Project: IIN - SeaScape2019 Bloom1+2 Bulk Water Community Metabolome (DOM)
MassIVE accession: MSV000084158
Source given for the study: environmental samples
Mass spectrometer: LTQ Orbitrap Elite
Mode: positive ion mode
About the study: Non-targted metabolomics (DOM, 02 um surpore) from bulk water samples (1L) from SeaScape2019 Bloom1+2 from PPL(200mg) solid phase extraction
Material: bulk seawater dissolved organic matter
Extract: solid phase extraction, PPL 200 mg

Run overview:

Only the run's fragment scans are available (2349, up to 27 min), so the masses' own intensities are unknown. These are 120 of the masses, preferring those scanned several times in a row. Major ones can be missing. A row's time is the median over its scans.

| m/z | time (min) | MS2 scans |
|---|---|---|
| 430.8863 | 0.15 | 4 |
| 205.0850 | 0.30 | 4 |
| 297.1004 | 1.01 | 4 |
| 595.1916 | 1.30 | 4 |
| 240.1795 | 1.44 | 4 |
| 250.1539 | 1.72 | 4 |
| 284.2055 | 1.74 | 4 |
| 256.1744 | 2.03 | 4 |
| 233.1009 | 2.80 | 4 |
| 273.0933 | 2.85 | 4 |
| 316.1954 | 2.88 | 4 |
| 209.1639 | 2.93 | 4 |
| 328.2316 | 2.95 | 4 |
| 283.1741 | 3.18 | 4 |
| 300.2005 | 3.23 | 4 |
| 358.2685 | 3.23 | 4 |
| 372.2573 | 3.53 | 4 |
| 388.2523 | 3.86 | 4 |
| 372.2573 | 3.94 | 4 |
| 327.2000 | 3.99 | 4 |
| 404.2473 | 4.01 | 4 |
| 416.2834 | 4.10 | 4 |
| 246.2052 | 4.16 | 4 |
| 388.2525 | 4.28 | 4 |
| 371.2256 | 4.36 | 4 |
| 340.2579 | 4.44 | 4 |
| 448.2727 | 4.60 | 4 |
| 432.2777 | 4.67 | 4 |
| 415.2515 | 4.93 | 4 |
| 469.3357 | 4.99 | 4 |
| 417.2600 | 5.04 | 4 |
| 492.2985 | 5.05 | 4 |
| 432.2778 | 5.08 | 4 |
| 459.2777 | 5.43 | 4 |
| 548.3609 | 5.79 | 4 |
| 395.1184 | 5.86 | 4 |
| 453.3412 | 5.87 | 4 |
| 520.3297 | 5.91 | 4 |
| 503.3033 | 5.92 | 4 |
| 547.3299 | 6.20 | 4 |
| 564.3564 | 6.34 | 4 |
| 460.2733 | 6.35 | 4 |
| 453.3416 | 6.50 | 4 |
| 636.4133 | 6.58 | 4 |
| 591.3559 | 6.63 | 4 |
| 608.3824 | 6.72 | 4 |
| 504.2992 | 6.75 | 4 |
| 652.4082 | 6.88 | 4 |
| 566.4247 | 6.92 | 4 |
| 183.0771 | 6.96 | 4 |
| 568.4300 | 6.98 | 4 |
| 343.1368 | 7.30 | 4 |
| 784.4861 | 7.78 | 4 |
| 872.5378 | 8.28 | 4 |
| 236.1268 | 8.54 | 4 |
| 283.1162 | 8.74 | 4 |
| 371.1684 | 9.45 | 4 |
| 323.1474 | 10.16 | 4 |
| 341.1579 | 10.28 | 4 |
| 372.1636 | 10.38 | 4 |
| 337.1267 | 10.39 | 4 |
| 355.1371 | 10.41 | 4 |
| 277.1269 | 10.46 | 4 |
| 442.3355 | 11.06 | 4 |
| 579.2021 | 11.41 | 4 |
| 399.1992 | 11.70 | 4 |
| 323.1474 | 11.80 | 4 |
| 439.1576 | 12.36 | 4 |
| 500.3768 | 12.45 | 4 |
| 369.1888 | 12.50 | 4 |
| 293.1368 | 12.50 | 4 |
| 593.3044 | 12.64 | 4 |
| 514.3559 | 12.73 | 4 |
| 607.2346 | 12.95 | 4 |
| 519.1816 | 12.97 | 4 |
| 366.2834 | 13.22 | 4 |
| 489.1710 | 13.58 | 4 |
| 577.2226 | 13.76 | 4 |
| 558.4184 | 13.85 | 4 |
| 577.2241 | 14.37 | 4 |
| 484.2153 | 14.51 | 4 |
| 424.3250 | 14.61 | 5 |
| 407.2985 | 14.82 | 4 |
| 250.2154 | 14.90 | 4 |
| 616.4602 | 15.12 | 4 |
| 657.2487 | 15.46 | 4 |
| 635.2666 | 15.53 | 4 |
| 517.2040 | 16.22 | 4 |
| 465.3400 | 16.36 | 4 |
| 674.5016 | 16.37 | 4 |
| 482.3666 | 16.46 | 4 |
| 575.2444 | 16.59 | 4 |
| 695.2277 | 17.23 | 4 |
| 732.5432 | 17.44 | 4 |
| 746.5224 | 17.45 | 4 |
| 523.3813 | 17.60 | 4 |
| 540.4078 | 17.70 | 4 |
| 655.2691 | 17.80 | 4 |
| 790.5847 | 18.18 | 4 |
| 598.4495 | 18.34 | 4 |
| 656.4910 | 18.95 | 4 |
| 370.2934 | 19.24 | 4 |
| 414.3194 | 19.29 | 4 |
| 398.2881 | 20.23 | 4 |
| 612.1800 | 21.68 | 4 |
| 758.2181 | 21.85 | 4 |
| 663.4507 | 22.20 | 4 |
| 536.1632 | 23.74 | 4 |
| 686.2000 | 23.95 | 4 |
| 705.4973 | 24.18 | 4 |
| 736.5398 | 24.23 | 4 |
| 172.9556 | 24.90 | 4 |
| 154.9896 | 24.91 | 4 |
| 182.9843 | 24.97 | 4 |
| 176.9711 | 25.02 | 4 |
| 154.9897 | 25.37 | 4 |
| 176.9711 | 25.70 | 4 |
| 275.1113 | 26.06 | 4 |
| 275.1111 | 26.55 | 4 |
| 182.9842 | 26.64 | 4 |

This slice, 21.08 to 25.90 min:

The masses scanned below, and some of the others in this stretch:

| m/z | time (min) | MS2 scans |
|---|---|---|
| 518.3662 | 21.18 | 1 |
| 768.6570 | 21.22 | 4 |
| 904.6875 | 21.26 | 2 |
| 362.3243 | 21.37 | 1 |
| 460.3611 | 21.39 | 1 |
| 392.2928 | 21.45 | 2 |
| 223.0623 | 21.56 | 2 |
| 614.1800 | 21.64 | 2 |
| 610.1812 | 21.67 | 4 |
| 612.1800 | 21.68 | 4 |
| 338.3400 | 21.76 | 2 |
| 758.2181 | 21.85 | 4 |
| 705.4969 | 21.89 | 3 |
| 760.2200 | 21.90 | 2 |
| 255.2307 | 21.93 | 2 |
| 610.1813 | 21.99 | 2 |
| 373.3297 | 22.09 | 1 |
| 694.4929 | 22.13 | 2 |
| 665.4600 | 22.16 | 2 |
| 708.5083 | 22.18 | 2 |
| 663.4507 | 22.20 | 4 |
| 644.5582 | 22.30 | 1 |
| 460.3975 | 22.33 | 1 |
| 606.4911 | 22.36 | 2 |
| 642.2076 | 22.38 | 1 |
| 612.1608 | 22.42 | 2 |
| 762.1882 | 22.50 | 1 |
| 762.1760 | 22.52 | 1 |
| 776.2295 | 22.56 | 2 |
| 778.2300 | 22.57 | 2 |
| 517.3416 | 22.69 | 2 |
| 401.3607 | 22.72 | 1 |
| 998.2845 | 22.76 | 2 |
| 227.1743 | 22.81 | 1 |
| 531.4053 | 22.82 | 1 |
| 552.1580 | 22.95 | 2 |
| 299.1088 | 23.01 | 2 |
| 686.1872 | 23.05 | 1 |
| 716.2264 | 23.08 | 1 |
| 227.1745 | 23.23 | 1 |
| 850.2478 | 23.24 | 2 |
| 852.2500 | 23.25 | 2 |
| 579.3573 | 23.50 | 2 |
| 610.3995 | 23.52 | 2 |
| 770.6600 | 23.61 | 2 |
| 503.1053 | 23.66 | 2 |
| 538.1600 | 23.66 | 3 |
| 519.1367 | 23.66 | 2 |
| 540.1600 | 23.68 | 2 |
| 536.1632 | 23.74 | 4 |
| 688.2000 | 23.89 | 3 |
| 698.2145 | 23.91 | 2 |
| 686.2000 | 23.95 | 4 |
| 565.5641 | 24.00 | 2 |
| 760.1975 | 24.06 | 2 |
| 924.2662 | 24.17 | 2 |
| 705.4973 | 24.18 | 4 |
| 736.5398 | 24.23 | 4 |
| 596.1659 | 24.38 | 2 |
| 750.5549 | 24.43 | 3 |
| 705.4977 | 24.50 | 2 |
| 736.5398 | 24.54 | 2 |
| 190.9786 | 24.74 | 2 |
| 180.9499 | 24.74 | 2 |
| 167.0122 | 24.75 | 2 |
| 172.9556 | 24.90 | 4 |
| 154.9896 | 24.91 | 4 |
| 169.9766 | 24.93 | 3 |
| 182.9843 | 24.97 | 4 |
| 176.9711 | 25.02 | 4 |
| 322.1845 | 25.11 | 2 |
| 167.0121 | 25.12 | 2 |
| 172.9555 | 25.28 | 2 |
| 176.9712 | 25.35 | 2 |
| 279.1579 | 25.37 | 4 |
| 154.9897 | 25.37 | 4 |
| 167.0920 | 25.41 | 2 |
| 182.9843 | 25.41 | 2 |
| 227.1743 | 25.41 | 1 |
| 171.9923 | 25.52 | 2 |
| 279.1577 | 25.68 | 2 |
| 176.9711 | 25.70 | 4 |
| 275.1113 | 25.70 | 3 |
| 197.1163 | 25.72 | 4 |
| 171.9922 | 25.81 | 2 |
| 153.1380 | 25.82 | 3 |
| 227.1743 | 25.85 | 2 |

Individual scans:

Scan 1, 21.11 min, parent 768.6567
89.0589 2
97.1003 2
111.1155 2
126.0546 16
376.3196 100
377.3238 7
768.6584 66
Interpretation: Ion formula probably C48H86N3O4+. Estimated probability 0.57.
Peak assignments:
- 768.6584 = C48H86N3O4+ (precursor)
- 376.3196 = C24H42NO2+
- 126.0546 = C6H8NO2+

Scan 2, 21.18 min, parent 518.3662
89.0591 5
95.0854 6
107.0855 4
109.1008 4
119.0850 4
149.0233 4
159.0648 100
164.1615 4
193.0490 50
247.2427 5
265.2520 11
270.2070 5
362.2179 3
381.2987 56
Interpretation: Likely formula C27H48O8 ([M+NH4]+, ion C27H52NO8+). Estimated probability 0.97.
Peak assignments:
- 381.2987 = C23H41O4+
- 265.2520 = C18H33O+
- 193.0490 = C10H9O4+
- 159.0648 = C7H11O4+
- 149.0233 = C8H5O3+
- 107.0855 = C8H11+
- 95.0854 = C7H11+

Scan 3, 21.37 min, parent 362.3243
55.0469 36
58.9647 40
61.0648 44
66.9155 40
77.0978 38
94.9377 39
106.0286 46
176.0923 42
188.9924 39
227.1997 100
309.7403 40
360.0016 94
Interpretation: Ion formula probably C20H44NO4+. This ion alone may not settle the call.

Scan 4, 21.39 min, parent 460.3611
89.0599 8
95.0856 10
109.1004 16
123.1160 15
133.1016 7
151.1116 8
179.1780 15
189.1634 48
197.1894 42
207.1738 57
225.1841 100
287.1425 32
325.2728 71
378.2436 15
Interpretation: Ion formula probably C25H50NO6+. This spectrum alone may not be enough to confirm it. Estimated probability 0.61.
Peak assignments:
- 325.2728 = C20H37O3+
- 225.1841 = C14H25O2+
- 207.1738 = C14H23O+
- 197.1894 = C13H25O+
- 189.1634 = C14H21+
- 179.1780 = C13H23+
- 151.1116 = C10H15O+
- 133.1016 = C10H13+
- 123.1160 = C9H15+
- 109.1004 = C8H13+
- 95.0856 = C7H11+

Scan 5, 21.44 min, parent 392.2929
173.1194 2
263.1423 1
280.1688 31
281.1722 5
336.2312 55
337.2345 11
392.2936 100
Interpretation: Likely formula C27H37NO ([M+H]+, ion C27H38NO+). Estimated probability 0.79.
Peak assignments:
- 392.2936 = C27H38NO+ (precursor)
- 336.2312 = C23H30NO+ (C4H8 lost)
- 280.1688 = C19H22NO+

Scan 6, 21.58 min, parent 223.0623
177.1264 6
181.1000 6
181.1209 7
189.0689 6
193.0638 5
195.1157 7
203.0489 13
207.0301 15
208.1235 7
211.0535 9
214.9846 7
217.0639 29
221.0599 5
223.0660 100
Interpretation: Unassigned.

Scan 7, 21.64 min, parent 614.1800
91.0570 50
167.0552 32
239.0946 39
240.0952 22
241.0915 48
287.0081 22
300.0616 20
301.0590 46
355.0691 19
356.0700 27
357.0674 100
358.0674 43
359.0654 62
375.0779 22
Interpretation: Not annotated.

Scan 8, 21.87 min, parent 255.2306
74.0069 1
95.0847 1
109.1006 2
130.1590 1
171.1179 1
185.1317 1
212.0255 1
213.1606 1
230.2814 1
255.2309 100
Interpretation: Ion formula probably C16H31O2+.

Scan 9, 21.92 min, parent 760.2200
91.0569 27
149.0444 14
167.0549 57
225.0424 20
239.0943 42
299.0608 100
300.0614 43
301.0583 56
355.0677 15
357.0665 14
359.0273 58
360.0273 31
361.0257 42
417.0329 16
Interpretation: Reads as siloxane background ion. Estimated probability 0.95.

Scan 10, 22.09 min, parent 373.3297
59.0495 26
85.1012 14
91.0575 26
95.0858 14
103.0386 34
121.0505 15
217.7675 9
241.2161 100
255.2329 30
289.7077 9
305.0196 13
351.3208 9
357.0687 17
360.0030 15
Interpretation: Likely formula C22H44O4 ([M+H]+, ion C22H45O4+). Estimated probability 0.71.
Peak assignments:
- 241.2161 = C15H29O2+
- 103.0386 = C4H7O3+
- 95.0858 = C7H11+
- 85.1012 = C6H13+
- 59.0495 = C3H7O+

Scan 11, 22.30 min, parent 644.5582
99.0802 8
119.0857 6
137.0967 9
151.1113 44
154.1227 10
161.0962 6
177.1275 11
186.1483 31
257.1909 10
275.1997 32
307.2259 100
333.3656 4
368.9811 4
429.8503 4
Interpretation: Ion formula probably C41H74NO4+. Estimated probability 0.66.
Peak assignments:
- 307.2259 = C19H31O3+
- 275.1997 = C18H27O2+
- 186.1483 = C10H20NO2+
- 177.1275 = C12H17O+
- 161.0962 = C11H13O+
- 154.1227 = C9H16NO+
- 151.1113 = C10H15O+
- 119.0857 = C9H11+
- 99.0802 = C6H11O+

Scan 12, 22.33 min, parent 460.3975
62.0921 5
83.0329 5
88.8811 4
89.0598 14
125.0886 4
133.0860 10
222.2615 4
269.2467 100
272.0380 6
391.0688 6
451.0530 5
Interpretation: Ion formula probably C26H54NO5+. Estimated probability 0.87.
Peak assignments:
- 269.2467 = C17H33O2+

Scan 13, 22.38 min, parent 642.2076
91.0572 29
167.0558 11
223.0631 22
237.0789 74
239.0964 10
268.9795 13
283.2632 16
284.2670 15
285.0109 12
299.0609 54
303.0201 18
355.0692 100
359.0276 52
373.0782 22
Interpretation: Reads as siloxane background ion. Estimated probability 0.95.

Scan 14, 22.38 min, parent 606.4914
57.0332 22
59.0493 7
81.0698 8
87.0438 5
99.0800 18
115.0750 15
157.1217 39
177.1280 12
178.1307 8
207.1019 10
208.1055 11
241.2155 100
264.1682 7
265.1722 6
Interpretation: Candidate ion formulas, none certain: C33H68NO8+ 0.55. Under C33H68NO8+: assigned ions: 241.2155 C15H29O2+, 207.1019 C12H15O3+, 157.1217 C9H17O2+, 115.0750 C6H11O2+, 99.0800 C6H11O+, 87.0438 C4H7O2+, 81.0698 C6H9+, 59.0493 C3H7O+, 57.0332 C3H5O+.

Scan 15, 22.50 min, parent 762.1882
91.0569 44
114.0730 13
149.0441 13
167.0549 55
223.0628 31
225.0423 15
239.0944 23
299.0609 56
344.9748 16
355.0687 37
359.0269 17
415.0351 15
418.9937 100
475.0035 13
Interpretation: Reads as siloxane background ion. Estimated probability 0.95.

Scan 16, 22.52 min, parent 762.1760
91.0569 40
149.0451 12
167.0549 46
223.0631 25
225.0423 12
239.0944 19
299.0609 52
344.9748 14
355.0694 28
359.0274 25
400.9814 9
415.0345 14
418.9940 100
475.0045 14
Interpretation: Reads as siloxane background ion. Estimated probability 0.95.

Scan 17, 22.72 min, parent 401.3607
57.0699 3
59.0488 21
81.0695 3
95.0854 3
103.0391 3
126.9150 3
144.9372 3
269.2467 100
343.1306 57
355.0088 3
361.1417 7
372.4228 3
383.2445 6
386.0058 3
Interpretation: Ion formula probably C24H49O4+. Estimated probability 0.88.
Peak assignments:
- 269.2467 = C17H33O2+
- 59.0488 = C3H7O+

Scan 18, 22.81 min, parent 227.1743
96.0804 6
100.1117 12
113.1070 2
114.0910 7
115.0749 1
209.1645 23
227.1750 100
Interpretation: The ion is C12H23N2O2+. Estimated probability 0.99.
Peak assignments:
- 227.1750 = C12H23N2O2+ (precursor)
- 209.1645 = C12H21N2O+ (H2O lost)
- 114.0910 = C6H12NO+
- 113.1070 = C6H13N2+
- 100.1117 = C6H14N+
- 96.0804 = C6H10N+

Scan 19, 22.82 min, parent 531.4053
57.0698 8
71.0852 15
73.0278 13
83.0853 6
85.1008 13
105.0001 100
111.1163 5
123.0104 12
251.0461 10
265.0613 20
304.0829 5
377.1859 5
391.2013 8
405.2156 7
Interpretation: Likely CCCCCCCCCCCCOC(=O)CCSCCC(=O)OCCCCCCC(O)CCCCC or a close isomer (C30H58O5S, [M+H]+). Estimated probability 0.82.
Peak assignments:
- 123.0104 = C3H7O3S+
- 111.1163 = C8H15+
- 105.0001 = C3H5O2S+
- 85.1008 = C6H13+
- 83.0853 = C6H11+
- 73.0278 = C3H5O2+
- 71.0852 = C5H11+
- 57.0698 = C4H9+

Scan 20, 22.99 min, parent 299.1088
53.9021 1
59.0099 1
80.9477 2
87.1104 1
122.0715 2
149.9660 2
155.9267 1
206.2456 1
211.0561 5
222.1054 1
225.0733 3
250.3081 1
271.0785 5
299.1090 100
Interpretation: Tentatively Triethyl citrate, CCOC(=O)CC(O)(CC(=O)OCC)C(=O)OCC (C12H20O7, [M+Na]+).

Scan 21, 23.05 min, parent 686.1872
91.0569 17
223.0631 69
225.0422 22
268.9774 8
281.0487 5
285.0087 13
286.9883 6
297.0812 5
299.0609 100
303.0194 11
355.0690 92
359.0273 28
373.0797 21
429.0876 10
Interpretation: Reads as siloxane background ion. Estimated probability 0.95.

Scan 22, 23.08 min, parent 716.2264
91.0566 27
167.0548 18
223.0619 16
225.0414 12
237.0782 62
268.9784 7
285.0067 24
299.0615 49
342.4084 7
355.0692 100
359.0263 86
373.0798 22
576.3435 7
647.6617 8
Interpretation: Reads as siloxane background ion. Estimated probability 0.95.

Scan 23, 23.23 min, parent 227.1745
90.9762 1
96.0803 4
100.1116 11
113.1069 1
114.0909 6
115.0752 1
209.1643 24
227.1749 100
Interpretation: The ion is C12H23N2O2+. Estimated probability 0.99.
Peak assignments:
- 227.1749 = C12H23N2O2+ (precursor)
- 209.1643 = C12H21N2O+ (H2O lost)
- 114.0909 = C6H12NO+
- 113.1069 = C6H13N2+
- 100.1116 = C6H14N+
- 96.0803 = C6H10N+

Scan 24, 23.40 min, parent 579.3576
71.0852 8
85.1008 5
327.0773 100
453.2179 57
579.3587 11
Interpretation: Likely formula C36H51O4P ([M+H]+, ion C36H52O4P+). Estimated probability 0.97.
Ranked candidates for C36H51O4P [M+H]+:
- bis(4-nonylphenyl) phenyl phosphate, CCCCCCCCCc1ccc(OP(=O)(Oc2ccccc2)Oc2ccc(CCCCCCCCC)cc2)cc1 0.05
- bis(2-nonylphenyl) phenyl phosphate, CCCCCCCCCc1ccccc1OP(=O)(Oc1ccccc1)Oc1ccccc1CCCCCCCCC 0.05
- other 0.90
Peak assignments:
- 579.3587 = C36H52O4P+ (precursor)
- 453.2179 = C27H34O4P+
- 327.0773 = C18H16O4P+
- 85.1008 = C6H13+
- 71.0852 = C5H11+

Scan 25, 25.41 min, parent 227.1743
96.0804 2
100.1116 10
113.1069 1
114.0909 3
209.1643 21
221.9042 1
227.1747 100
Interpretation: Likely formula C12H22N2O2 ([M+H]+, ion C12H23N2O2+). Estimated probability 0.93.
Ranked candidates for C12H22N2O2 [M+H]+:
- 1,8-diazacyclotetradeca-7,14-diene-7,14-diol, OC1=NCCCCCC(O)=NCCCCC1 0.41
- 1,8-diazacyclotetradecane-2,7-dione, O=C1CCCCC(=O)NCCCCCCN1 0.11
- 6-(3,4,5,6-tetrahydro-2H-azepin-7-ylamino)hexanoic acid, O=C(O)CCCCCNC1=NCCCCC1 0.06
- other 0.42
Peak assignments:
- 227.1747 = C12H23N2O2+ (precursor)
- 209.1643 = C12H21N2O+ (H2O lost)
- 114.0909 = C6H12NO+
- 100.1116 = C6H14N+
- 96.0804 = C6H10N+

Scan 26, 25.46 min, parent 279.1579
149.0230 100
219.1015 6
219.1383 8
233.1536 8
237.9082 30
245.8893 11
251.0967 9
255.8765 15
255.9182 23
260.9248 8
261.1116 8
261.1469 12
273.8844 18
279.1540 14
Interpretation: Likely formula C16H22O4 ([M+H]+, ion C16H23O4+). Estimated probability 0.97.
Peak assignments:
- 261.1469 = C16H21O3+ (H2O lost)
- 233.1536 = C15H21O2+ (CH2O2 lost)
- 219.1015 = C13H15O3+ (C3H8O lost)
- 149.0230 = C8H5O3+

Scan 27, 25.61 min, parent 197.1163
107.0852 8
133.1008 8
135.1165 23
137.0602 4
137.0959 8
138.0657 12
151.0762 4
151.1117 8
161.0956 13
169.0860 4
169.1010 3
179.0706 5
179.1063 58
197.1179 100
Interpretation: Formula C11H16O3, ion [M+H]+. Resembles Loliolide (C12=CC(=O)OC1(C)CC(O)CC2(C)C) but not peak for peak; possibly an isomer.
Peak assignments:
- 197.1179 = C11H17O3+ (precursor)
- 179.1063 = C11H15O2+ (H2O lost)
- 161.0956 = C11H13O+ (2 H2O lost)
- 151.1117 = C10H15O+ (CH2O2 lost)
- 137.0959 = C9H13O+ (C2H4O2 lost)
- 137.0602 = C8H9O2+ (C3H8O lost)
- 135.1165 = C10H15+ (CH2O3 lost)
- 133.1008 = C10H13+ (CH2O2 + H2O lost)
- 107.0852 = C8H11+ (C3H6O3 lost)

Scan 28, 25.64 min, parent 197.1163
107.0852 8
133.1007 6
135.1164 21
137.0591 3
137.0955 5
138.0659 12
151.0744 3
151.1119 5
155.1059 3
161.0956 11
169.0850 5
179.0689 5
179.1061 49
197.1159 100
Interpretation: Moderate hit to Loliolide, CC1(C)CC(O)CC2(C)OC(=O)C=C12; C11H16O3 as [M+H]+. The formula is firmer than the structure.
Peak assignments:
- 197.1159 = C11H17O3+ (precursor)
- 179.1061 = C11H15O2+ (H2O lost)
- 161.0956 = C11H13O+ (2 H2O lost)
- 151.1119 = C10H15O+ (CH2O2 lost)
- 151.0744 = C9H11O2+ (C2H6O lost)
- 137.0955 = C9H13O+ (C2H4O2 lost)
- 137.0591 = C8H9O2+ (C3H8O lost)
- 135.1164 = C10H15+ (CH2O3 lost)
- 133.1007 = C10H13+ (CH2O2 + H2O lost)
- 107.0852 = C8H11+ (C3H6O3 lost)

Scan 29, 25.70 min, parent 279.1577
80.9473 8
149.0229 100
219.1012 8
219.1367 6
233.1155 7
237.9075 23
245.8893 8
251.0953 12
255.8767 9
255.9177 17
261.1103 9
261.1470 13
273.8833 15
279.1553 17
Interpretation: Likely formula C16H22O4 ([M+H]+, ion C16H23O4+). Estimated probability 0.96.
Peak assignments:
- 279.1553 = C16H23O4+ (precursor)
- 261.1470 = C16H21O3+ (H2O lost)
- 219.1367 = C14H19O2+ (C2H4O2 lost)
- 219.1012 = C13H15O3+ (C3H8O lost)
- 149.0229 = C8H5O3+

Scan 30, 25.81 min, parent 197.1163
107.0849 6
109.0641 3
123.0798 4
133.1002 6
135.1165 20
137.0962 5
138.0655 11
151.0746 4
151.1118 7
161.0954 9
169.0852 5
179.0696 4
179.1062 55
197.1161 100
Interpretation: Level 3: C11H16O3 | [M+H]+ | Loliolide or isomer | CC1(C)CC(O)CC2(C)OC(=O)C=C12.
Peak assignments:
- 197.1161 = C11H17O3+ (precursor)
- 179.1062 = C11H15O2+ (H2O lost)
- 161.0954 = C11H13O+ (2 H2O lost)
- 151.1118 = C10H15O+ (CH2O2 lost)
- 151.0746 = C9H11O2+ (C2H6O lost)
- 137.0962 = C9H13O+ (C2H4O2 lost)
- 135.1165 = C10H15+ (CH2O3 lost)
- 133.1002 = C10H13+ (CH2O2 + H2O lost)
- 123.0798 = C8H11O+ (C3H6O2 lost)
- 109.0641 = C7H9O+ (C4H8O2 lost)
- 107.0849 = C8H11+ (C3H6O3 lost)

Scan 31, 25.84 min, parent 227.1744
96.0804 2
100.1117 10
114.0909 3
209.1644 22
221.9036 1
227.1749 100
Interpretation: Likely formula C12H22N2O2 ([M+H]+, ion C12H23N2O2+). Estimated probability 0.93.
Ranked candidates for C12H22N2O2 [M+H]+:
- 1,8-diazacyclotetradeca-7,14-diene-7,14-diol, OC1=NCCCCCC(O)=NCCCCC1 0.41
- 1,8-diazacyclotetradecane-2,7-dione, O=C1CCCCC(=O)NCCCCCCN1 0.11
- 6-(3,4,5,6-tetrahydro-2H-azepin-7-ylamino)hexanoic acid, O=C(O)CCCCCNC1=NCCCCC1 0.06
- other 0.42
Peak assignments:
- 227.1749 = C12H23N2O2+ (precursor)
- 209.1644 = C12H21N2O+ (H2O lost)
- 114.0909 = C6H12NO+
- 100.1117 = C6H14N+
- 96.0804 = C6H10N+

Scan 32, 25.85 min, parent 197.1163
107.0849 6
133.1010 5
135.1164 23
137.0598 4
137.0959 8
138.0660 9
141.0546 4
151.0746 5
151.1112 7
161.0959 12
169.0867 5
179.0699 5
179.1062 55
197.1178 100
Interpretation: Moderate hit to Loliolide, CC1(C)CC(O)CC2(C)OC(=O)C=C12; C11H16O3 as [M+H]+. The formula is firmer than the structure.
Peak assignments:
- 197.1178 = C11H17O3+ (precursor)
- 179.1062 = C11H15O2+ (H2O lost)
- 161.0959 = C11H13O+ (2 H2O lost)
- 151.1112 = C10H15O+ (CH2O2 lost)
- 151.0746 = C9H11O2+ (C2H6O lost)
- 137.0959 = C9H13O+ (C2H4O2 lost)
- 137.0598 = C8H9O2+ (C3H8O lost)
- 135.1164 = C10H15+ (CH2O3 lost)
- 133.1010 = C10H13+ (CH2O2 + H2O lost)
- 107.0849 = C8H11+ (C3H6O3 lost)

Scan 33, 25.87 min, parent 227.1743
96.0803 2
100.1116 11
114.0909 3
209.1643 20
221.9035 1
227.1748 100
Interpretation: Likely formula C12H22N2O2 ([M+H]+, ion C12H23N2O2+). Estimated probability 0.93.
Ranked candidates for C12H22N2O2 [M+H]+:
- 1,8-diazacyclotetradeca-7,14-diene-7,14-diol, OC1=NCCCCCC(O)=NCCCCC1 0.41
- 1,8-diazacyclotetradecane-2,7-dione, O=C1CCCCC(=O)NCCCCCCN1 0.11
- 6-(3,4,5,6-tetrahydro-2H-azepin-7-ylamino)hexanoic acid, O=C(O)CCCCCNC1=NCCCCC1 0.06
- other 0.42
Peak assignments:
- 227.1748 = C12H23N2O2+ (precursor)
- 209.1643 = C12H21N2O+ (H2O lost)
- 114.0909 = C6H12NO+
- 100.1116 = C6H14N+
- 96.0803 = C6H10N+

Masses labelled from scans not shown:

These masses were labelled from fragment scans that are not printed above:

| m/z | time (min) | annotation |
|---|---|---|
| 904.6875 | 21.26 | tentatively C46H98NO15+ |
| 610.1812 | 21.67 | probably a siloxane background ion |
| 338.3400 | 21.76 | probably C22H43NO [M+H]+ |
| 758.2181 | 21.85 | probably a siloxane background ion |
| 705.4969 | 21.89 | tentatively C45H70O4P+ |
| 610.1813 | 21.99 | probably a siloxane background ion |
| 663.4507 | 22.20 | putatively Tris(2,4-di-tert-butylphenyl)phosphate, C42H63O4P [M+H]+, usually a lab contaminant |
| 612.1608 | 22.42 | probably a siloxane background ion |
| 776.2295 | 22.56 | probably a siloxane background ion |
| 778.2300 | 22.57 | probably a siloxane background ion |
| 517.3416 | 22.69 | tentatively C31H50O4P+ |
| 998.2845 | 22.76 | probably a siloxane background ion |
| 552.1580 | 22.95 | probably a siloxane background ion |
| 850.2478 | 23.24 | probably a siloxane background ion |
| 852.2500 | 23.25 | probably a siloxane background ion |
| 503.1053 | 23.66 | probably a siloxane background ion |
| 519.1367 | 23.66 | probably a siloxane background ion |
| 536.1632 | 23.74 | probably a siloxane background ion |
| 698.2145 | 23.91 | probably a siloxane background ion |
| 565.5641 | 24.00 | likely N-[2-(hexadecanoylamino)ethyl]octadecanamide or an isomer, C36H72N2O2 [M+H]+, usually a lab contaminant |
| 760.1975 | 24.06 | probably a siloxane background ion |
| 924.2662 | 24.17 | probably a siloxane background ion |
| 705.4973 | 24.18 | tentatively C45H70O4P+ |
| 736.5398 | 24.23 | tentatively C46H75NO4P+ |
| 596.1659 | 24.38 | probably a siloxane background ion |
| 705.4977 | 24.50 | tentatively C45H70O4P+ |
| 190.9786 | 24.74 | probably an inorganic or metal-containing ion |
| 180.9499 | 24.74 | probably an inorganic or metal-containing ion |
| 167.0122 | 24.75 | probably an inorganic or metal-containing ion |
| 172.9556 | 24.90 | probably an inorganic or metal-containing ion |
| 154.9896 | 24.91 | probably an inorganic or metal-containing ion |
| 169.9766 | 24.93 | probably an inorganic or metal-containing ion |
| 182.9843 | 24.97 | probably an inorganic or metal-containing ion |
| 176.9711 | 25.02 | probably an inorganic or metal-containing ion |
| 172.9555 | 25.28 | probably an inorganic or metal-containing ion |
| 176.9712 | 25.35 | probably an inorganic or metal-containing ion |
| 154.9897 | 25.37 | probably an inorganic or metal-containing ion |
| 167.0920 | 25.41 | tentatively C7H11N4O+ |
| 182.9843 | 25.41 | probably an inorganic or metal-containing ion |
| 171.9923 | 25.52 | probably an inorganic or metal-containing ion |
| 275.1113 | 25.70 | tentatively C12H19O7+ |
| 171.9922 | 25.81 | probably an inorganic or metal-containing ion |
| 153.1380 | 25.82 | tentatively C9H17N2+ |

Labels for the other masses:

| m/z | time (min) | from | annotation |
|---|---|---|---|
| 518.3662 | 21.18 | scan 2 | probably C27H48O8 [M+NH4]+ |
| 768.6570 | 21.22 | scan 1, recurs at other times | tentatively C48H86N3O4+ (perhaps background, or a peak's tail) |
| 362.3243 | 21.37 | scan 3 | tentatively C20H44NO4+ |
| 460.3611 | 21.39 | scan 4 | tentatively C25H50NO6+ |
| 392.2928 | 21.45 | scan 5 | probably C27H37NO [M+H]+ |
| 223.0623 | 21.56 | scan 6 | no label |
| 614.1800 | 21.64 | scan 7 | no label |
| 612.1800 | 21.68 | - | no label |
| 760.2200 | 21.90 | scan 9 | probably a siloxane background ion |
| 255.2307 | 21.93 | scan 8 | tentatively C16H31O2+ |
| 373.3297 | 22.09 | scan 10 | probably C22H44O4 [M+H]+ |
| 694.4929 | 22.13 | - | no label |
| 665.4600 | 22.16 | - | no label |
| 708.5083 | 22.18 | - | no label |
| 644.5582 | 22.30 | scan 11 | tentatively C41H74NO4+ |
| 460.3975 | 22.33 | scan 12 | tentatively C26H54NO5+ |
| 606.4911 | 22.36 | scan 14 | no label |
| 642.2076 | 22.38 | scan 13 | probably a siloxane background ion |
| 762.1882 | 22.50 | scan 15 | probably a siloxane background ion |
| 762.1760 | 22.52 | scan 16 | probably a siloxane background ion |
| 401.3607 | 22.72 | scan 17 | tentatively C24H49O4+ |
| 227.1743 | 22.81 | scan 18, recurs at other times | C12H23N2O2+ (perhaps background, or a peak's tail) |
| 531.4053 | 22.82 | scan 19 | likely CCCCCCCCCCCCOC(=O)CCSCCC(=O)OCCCCCCC(O)CCCCC or an isomer, C30H58O5S [M+H]+, usually a lab contaminant |
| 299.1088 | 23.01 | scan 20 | tentatively Triethyl citrate, C12H20O7 [M+Na]+, usually a lab contaminant |
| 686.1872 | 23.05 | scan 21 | probably a siloxane background ion |
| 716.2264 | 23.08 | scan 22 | probably a siloxane background ion |
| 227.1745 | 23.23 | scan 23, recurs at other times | C12H23N2O2+ (perhaps background, or a peak's tail) |
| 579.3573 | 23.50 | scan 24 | probably C36H51O4P [M+H]+ |
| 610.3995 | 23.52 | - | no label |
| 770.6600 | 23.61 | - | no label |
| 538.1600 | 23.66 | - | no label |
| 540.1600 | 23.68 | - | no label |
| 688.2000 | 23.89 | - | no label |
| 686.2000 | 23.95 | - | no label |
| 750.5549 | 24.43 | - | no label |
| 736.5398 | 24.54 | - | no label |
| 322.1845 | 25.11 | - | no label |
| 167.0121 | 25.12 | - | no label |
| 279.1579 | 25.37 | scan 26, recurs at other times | probably C16H22O4 [M+H]+ (perhaps background, or a peak's tail) |
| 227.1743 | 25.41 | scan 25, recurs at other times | probably C12H22N2O2 [M+H]+ (perhaps background, or a peak's tail) |
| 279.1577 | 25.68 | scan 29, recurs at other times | probably C16H22O4 [M+H]+ (perhaps background, or a peak's tail) |
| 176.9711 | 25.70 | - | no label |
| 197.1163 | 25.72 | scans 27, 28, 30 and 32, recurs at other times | tentatively Loliolide or an isomer, C11H16O3 [M+H]+ (perhaps background, or a peak's tail) |
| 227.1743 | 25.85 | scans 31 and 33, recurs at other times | probably C12H22N2O2 [M+H]+ (perhaps background, or a peak's tail) |